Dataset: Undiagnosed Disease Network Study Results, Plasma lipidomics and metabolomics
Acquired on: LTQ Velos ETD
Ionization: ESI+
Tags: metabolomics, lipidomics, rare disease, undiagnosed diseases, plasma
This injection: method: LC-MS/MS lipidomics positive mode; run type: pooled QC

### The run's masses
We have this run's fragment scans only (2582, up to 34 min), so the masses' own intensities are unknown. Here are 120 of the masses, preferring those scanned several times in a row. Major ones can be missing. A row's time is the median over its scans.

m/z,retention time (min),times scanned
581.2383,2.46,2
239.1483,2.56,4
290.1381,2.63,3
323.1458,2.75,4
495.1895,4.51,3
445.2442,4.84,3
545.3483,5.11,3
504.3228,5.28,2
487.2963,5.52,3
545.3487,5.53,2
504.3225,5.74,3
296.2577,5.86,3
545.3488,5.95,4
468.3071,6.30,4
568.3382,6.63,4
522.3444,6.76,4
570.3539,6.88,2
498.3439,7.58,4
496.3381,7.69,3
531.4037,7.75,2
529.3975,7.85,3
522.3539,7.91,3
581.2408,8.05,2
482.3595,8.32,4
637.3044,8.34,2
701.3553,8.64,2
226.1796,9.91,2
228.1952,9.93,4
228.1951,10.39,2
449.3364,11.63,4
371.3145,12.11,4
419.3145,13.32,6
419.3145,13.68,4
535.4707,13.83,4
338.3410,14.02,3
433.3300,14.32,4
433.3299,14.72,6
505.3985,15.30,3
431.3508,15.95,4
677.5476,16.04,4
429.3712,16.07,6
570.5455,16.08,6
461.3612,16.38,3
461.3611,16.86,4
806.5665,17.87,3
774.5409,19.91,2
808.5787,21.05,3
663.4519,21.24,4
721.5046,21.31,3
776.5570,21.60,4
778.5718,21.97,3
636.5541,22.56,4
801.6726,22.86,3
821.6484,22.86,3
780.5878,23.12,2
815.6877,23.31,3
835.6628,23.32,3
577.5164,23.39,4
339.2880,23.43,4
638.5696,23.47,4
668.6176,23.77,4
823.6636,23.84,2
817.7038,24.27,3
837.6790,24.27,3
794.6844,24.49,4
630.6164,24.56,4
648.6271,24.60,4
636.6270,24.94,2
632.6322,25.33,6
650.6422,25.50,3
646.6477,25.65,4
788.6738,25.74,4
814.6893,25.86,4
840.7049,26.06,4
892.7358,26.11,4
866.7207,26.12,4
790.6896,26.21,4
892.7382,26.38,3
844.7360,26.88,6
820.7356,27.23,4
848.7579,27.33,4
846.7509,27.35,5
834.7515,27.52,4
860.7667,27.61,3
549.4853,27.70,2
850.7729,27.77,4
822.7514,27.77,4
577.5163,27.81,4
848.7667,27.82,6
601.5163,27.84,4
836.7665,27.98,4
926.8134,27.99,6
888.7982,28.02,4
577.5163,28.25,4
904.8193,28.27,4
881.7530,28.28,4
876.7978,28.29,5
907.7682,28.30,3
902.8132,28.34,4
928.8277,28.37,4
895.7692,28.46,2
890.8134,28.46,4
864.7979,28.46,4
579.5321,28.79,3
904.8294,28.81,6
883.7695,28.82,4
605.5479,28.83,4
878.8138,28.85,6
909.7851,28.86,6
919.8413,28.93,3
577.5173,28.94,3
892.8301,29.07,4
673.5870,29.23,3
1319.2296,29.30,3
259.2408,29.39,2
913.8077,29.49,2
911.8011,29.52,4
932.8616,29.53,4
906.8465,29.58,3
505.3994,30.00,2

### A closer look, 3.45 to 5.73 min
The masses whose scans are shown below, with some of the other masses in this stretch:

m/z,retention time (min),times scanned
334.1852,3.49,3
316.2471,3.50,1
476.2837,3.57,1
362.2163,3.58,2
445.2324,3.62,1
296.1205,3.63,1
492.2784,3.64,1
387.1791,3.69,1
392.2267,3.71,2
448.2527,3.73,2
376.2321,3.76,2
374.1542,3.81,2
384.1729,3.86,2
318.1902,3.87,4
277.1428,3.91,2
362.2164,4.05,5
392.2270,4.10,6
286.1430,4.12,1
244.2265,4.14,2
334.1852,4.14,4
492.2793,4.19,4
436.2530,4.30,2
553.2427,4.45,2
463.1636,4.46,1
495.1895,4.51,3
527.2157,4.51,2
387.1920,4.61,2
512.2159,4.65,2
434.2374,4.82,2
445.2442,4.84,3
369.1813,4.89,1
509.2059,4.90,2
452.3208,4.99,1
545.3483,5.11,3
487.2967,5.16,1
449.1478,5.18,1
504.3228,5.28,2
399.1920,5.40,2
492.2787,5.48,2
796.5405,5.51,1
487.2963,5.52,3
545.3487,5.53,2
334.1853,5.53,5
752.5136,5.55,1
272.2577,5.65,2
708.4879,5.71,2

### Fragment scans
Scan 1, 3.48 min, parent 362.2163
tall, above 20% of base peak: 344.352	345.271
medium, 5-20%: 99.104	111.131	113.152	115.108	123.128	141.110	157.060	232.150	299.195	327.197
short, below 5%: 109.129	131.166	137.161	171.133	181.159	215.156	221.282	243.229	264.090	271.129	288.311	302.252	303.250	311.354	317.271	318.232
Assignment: Ion formula C17H32NO7+; adduct and structure open. A better scan would help confirm this. Much of the strong signal is not assigned to this ion.

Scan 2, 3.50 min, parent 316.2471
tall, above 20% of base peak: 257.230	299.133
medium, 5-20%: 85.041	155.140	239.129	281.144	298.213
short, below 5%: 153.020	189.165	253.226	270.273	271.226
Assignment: Tentative composition C17H34NO4+. A better scan would help confirm this. Much of the strong signal is not assigned to this ion.

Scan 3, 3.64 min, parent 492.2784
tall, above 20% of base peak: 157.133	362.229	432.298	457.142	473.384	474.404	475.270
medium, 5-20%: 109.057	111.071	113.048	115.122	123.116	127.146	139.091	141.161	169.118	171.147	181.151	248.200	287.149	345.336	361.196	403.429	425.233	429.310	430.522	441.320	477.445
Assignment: Ion formula C23H42NO10+; adduct and structure open. A better scan would help confirm this.

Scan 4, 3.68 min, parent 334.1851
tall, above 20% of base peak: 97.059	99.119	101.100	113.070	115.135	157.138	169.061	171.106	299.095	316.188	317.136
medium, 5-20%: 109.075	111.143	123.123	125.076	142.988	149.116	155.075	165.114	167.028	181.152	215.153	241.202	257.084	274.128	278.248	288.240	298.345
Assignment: Ion formula C15H28NO7+; adduct and structure open. A better scan would help confirm this. Much of the strong signal is not assigned to this ion.

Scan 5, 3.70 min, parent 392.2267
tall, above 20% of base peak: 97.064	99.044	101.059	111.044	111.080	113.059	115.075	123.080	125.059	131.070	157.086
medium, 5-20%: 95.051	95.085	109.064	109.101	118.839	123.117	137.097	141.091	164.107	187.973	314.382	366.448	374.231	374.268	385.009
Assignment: Tentative composition C18H34NO8+. Estimated probability 0.64.
Peaks: 95.085 = C7H11+; 97.064 = C6H9O+; 99.044 = C5H7O2+; 101.059 = C5H9O2+; 109.064 = C7H9O+; 109.101 = C8H13+; 111.044 = C6H7O2+; 111.080 = C7H11O+; 113.059 = C6H9O2+; 115.075 = C6H11O2+; 123.080 = C8H11O+; 123.117 = C9H15+; 125.059 = C7H9O2+; 131.070 = C6H11O3+; 137.097 = C9H13O+; 141.091 = C8H13O2+; 157.086 = C8H13O3+; 164.107 = C10H14NO+

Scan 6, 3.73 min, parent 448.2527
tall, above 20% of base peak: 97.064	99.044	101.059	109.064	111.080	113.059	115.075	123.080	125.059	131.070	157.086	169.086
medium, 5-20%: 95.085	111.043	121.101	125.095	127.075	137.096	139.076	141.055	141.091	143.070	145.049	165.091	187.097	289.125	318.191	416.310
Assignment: Tentative composition C21H38NO9+. Estimated probability 0.59.
Peaks: 95.085 = C7H11+; 97.064 = C6H9O+; 99.044 = C5H7O2+; 101.059 = C5H9O2+; 109.064 = C7H9O+; 111.043 = C6H7O2+; 111.080 = C7H11O+; 113.059 = C6H9O2+; 115.075 = C6H11O2+; 121.101 = C9H13+; 123.080 = C8H11O+; 125.059 = C7H9O2+; 125.095 = C8H13O+; 127.075 = C7H11O2+; 131.070 = C6H11O3+; 137.096 = C9H13O+; 139.076 = C8H11O2+; 141.055 = C7H9O3+; 141.091 = C8H13O2+; 143.070 = C7H11O3+; 145.049 = C6H9O4+; 157.086 = C8H13O3+; 165.091 = C10H13O2+; 169.086 = C9H13O3+; 187.097 = C9H15O4+; 318.191 = C15H28NO6+

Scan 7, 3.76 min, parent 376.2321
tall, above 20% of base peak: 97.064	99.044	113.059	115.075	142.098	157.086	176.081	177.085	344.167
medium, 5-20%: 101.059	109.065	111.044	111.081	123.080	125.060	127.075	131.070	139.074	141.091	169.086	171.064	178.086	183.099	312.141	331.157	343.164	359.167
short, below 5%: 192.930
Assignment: By mass alone: 169.086 C9H13O3+, 157.086 C8H13O3+, 141.091 C8H13O2+, 131.070 C6H11O3+, 127.075 C7H11O2+, 125.060 C7H9O2+, 123.080 C8H11O+, 115.075 C6H11O2+, 113.059 C6H9O2+, 111.081 C7H11O+, 111.044 C6H7O2+, 109.065 C7H9O+, 101.059 C5H9O2+, 99.044 C5H7O2+.

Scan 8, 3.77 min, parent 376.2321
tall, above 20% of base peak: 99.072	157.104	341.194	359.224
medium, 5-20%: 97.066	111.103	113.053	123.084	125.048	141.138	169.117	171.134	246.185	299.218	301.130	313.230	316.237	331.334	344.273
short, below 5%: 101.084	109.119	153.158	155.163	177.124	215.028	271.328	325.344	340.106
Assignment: Losses from the precursor: H2O + NH3 to 341.194. By mass alone: 141.138 C8H17N2+.

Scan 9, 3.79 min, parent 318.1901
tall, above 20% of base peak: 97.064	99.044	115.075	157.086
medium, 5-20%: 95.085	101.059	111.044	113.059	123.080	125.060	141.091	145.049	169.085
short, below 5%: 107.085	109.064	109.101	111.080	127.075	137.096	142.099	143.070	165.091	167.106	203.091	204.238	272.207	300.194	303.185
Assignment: C15H28NO6+; most likely C15H24O6 as [M+NH4]+. No structure assigned. Estimated probability 0.87.
Structure candidates for C15H24O6 [M+NH4]+, most likely first: CC=COC1C(C2COC(C)(C)O2)OC2OC(C)(C)OC21: 0.11; other: 0.89
Peaks: 95.085 = C7H11+; 97.064 = C6H9O+; 99.044 = C5H7O2+; 101.059 = C5H9O2+; 111.044 = C6H7O2+; 111.080 = C7H11O+; 113.059 = C6H9O2+; 115.075 = C6H11O2+; 123.080 = C8H11O+; 125.060 = C7H9O2+; 141.091 = C8H13O2+; 145.049 = C6H9O4+; 157.086 = C8H13O3+; 169.085 = C9H13O3+

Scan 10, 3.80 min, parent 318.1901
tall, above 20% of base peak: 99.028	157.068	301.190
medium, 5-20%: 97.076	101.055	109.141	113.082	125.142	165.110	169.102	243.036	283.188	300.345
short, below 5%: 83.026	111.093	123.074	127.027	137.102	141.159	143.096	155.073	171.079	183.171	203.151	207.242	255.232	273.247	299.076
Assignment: Tentative composition C15H28NO6+. A better scan would help confirm this.

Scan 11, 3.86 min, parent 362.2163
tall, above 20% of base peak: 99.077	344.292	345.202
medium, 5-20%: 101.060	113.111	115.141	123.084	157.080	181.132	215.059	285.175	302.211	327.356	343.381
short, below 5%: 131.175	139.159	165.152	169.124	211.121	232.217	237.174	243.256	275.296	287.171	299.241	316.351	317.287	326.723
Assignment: Ion formula C17H32NO7+; adduct and structure open. A better scan would help confirm this. Much of the strong signal is not assigned to this ion.

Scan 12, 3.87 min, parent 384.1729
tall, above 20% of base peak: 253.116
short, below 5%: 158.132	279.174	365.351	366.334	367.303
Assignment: Tentative composition C21H26N3O2S+. A better scan would help confirm this. Much of the strong signal is not assigned to this ion.

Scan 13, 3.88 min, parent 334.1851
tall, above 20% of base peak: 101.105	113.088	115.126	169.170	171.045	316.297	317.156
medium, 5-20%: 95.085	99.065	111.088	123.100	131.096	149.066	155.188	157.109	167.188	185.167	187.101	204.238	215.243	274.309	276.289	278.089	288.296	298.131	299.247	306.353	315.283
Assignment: Ion formula C15H28NO7+; adduct and structure open. A better scan would help confirm this.

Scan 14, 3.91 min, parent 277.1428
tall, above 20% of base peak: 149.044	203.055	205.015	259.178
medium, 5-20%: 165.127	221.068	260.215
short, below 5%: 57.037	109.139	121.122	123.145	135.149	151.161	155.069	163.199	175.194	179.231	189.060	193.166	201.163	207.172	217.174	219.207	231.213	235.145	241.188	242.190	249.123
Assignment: Ion formula C16H21O4+; adduct and structure open. A better scan would help confirm this. Much of the strong signal is not assigned to this ion.

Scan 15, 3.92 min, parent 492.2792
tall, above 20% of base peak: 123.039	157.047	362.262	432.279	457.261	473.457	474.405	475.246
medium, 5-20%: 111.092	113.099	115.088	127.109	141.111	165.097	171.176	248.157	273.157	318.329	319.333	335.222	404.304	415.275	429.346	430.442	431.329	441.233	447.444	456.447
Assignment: Tentative composition C23H42NO10+. A better scan would help confirm this.

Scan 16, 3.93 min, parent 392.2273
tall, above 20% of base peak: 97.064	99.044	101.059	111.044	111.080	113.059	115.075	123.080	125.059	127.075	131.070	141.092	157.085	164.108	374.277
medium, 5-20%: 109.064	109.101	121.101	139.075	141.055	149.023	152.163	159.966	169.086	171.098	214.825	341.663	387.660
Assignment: Tentative composition C18H34NO8+. Estimated probability 0.64.
Peaks: 97.064 = C6H9O+; 99.044 = C5H7O2+; 101.059 = C5H9O2+; 109.064 = C7H9O+; 109.101 = C8H13+; 111.044 = C6H7O2+; 111.080 = C7H11O+; 113.059 = C6H9O2+; 115.075 = C6H11O2+; 121.101 = C9H13+; 123.080 = C8H11O+; 125.059 = C7H9O2+; 127.075 = C7H11O2+; 131.070 = C6H11O3+; 139.075 = C8H11O2+; 141.055 = C7H9O3+; 149.023 = C8H5O3+; 157.085 = C8H13O3+; 164.108 = C10H14NO+; 169.086 = C9H13O3+

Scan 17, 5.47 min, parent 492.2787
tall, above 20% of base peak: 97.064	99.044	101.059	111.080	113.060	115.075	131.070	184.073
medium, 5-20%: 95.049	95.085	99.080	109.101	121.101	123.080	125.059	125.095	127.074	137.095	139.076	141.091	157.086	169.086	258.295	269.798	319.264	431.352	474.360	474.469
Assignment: By mass alone: 157.086 C8H13O3+, 141.091 C8H13O2+, 131.070 C6H11O3+, 125.059 C7H9O2+, 123.080 C8H11O+, 121.101 C9H13+, 115.075 C6H11O2+, 113.060 C6H9O2+, 111.080 C7H11O+, 109.101 C8H13+, 99.080 C6H11O+, 99.044 C5H7O2+, 95.085 C7H11+, 95.049 C6H7O+.

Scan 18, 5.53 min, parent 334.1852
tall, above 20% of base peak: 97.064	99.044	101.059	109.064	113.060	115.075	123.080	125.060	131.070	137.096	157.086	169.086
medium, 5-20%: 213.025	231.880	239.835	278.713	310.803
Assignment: C15H28NO7+; most likely C15H24O7 as [M+NH4]+. No structure assigned. A better scan would help confirm this. Estimated probability 0.75.
Peaks: 97.064 = C6H9O+; 99.044 = C5H7O2+; 101.059 = C5H9O2+; 109.064 = C7H9O+; 113.060 = C6H9O2+; 115.075 = C6H11O2+; 123.080 = C8H11O+; 125.060 = C7H9O2+; 131.070 = C6H11O3+; 137.096 = C9H13O+; 157.086 = C8H13O3+; 169.086 = C9H13O3+

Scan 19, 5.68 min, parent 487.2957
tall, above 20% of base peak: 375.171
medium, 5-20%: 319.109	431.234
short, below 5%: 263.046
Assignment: Tentatively CC(C)(C)c1cc2c(c(C(C)(C)C)c1)OP(=O)(O)Oc1c(cc(C(C)(C)C)cc1C(C)(C)C)C2 (C29H43O4P, [M+H]+). Estimated probability 0.54. Likely class: Organic phosphoric acids and derivatives.
Structure candidates for C29H43O4P [M+H]+, most likely first: CC(C)(C)c1cc2c(c(C(C)(C)C)c1)OP(=O)(O)Oc1c(cc(C(C)(C)C)cc1C(C)(C)C)C2: 0.54; CC(C)(C)c1ccc2c(C(C)(C)C)c1Cc1c(C(C)(C)C)ccc(c1C(C)(C)C)OP(=O)(O)O2: 0.04; COP1(=O)Oc2c(cc(C(C)(C)C)cc2C(C)(C)C)-c2cc(C(C)(C)C)cc(C(C)(C)C)c2O1: 0.04; CC(C)(C)c1cc2c(c(C(C)(C)C)c1)Cc1c(cc(C(C)(C)C)cc1C(C)(C)C)OP(=O)(O)O2: 0.04; other: 0.34
Peaks: 319.109 = C17H20O4P+; 375.171 = C21H28O4P+; 431.234 = C25H36O4P+

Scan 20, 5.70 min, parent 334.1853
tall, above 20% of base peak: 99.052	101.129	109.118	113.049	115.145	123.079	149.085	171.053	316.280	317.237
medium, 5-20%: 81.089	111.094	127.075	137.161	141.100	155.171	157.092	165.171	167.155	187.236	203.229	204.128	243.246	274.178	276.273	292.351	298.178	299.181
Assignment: Ion formula C15H28NO7+; adduct and structure open. A better scan would help confirm this. Much of the strong signal is not assigned to this ion.

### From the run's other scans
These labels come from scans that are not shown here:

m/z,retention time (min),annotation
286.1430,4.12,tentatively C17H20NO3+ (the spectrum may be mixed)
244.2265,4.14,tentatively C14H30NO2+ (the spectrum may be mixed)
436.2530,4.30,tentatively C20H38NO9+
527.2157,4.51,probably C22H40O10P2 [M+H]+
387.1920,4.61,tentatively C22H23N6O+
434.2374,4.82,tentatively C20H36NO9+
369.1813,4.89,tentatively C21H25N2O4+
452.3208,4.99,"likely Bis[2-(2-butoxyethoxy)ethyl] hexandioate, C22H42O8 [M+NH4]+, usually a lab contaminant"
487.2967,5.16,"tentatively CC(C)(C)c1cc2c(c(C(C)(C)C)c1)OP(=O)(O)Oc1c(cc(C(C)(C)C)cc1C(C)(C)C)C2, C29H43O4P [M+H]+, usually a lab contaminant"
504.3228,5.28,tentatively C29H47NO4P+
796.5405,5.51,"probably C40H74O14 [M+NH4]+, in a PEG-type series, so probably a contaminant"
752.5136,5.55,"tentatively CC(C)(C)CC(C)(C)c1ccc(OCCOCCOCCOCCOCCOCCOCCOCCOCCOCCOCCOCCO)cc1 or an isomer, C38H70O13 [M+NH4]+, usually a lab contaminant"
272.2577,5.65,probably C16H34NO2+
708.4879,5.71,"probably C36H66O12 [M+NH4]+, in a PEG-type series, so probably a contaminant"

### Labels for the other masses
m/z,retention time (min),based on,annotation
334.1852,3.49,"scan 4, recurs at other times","probably C15H28NO7+ (the spectrum may be mixed) (perhaps background, or a peak's tail)"
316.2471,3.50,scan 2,tentatively C17H34NO4+ (the spectrum may be mixed)
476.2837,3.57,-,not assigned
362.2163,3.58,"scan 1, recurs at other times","probably C17H32NO7+ (the spectrum may be mixed) (perhaps background, or a peak's tail)"
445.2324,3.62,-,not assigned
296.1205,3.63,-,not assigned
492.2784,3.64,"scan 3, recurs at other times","probably C23H42NO10+ (perhaps background, or a peak's tail)"
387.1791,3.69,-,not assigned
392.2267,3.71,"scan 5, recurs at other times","tentatively C18H34NO8+ (perhaps background, or a peak's tail)"
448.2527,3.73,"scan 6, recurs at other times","tentatively C21H38NO9+ (perhaps background, or a peak's tail)"
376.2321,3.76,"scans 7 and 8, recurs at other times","not assigned (perhaps background, or a peak's tail)"
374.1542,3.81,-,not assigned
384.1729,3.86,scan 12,tentatively C21H26N3O2S+ (the spectrum may be mixed)
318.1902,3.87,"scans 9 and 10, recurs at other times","probably C15H24O6 [M+NH4]+ (perhaps background, or a peak's tail)"
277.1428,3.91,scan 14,probably C16H21O4+ (the spectrum may be mixed)
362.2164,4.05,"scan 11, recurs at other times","probably C17H32NO7+ (the spectrum may be mixed) (perhaps background, or a peak's tail)"
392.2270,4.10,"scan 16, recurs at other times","tentatively C18H34NO8+ (perhaps background, or a peak's tail)"
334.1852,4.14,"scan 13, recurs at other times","probably C15H28NO7+ (perhaps background, or a peak's tail)"
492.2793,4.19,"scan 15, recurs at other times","tentatively C23H42NO10+ (perhaps background, or a peak's tail)"
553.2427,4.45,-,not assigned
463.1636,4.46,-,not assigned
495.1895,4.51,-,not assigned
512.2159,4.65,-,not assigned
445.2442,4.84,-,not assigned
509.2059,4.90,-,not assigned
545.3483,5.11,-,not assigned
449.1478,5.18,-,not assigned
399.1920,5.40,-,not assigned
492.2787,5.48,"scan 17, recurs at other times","not assigned (perhaps background, or a peak's tail)"
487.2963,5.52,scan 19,"tentatively CC(C)(C)c1cc2c(c(C(C)(C)C)c1)OP(=O)(O)Oc1c(cc(C(C)(C)C)cc1C(C)(C)C)C2, C29H43O4P [M+H]+, usually a lab contaminant"
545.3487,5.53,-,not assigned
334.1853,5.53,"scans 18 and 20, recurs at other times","probably C15H24O7 [M+NH4]+ (perhaps background, or a peak's tail)"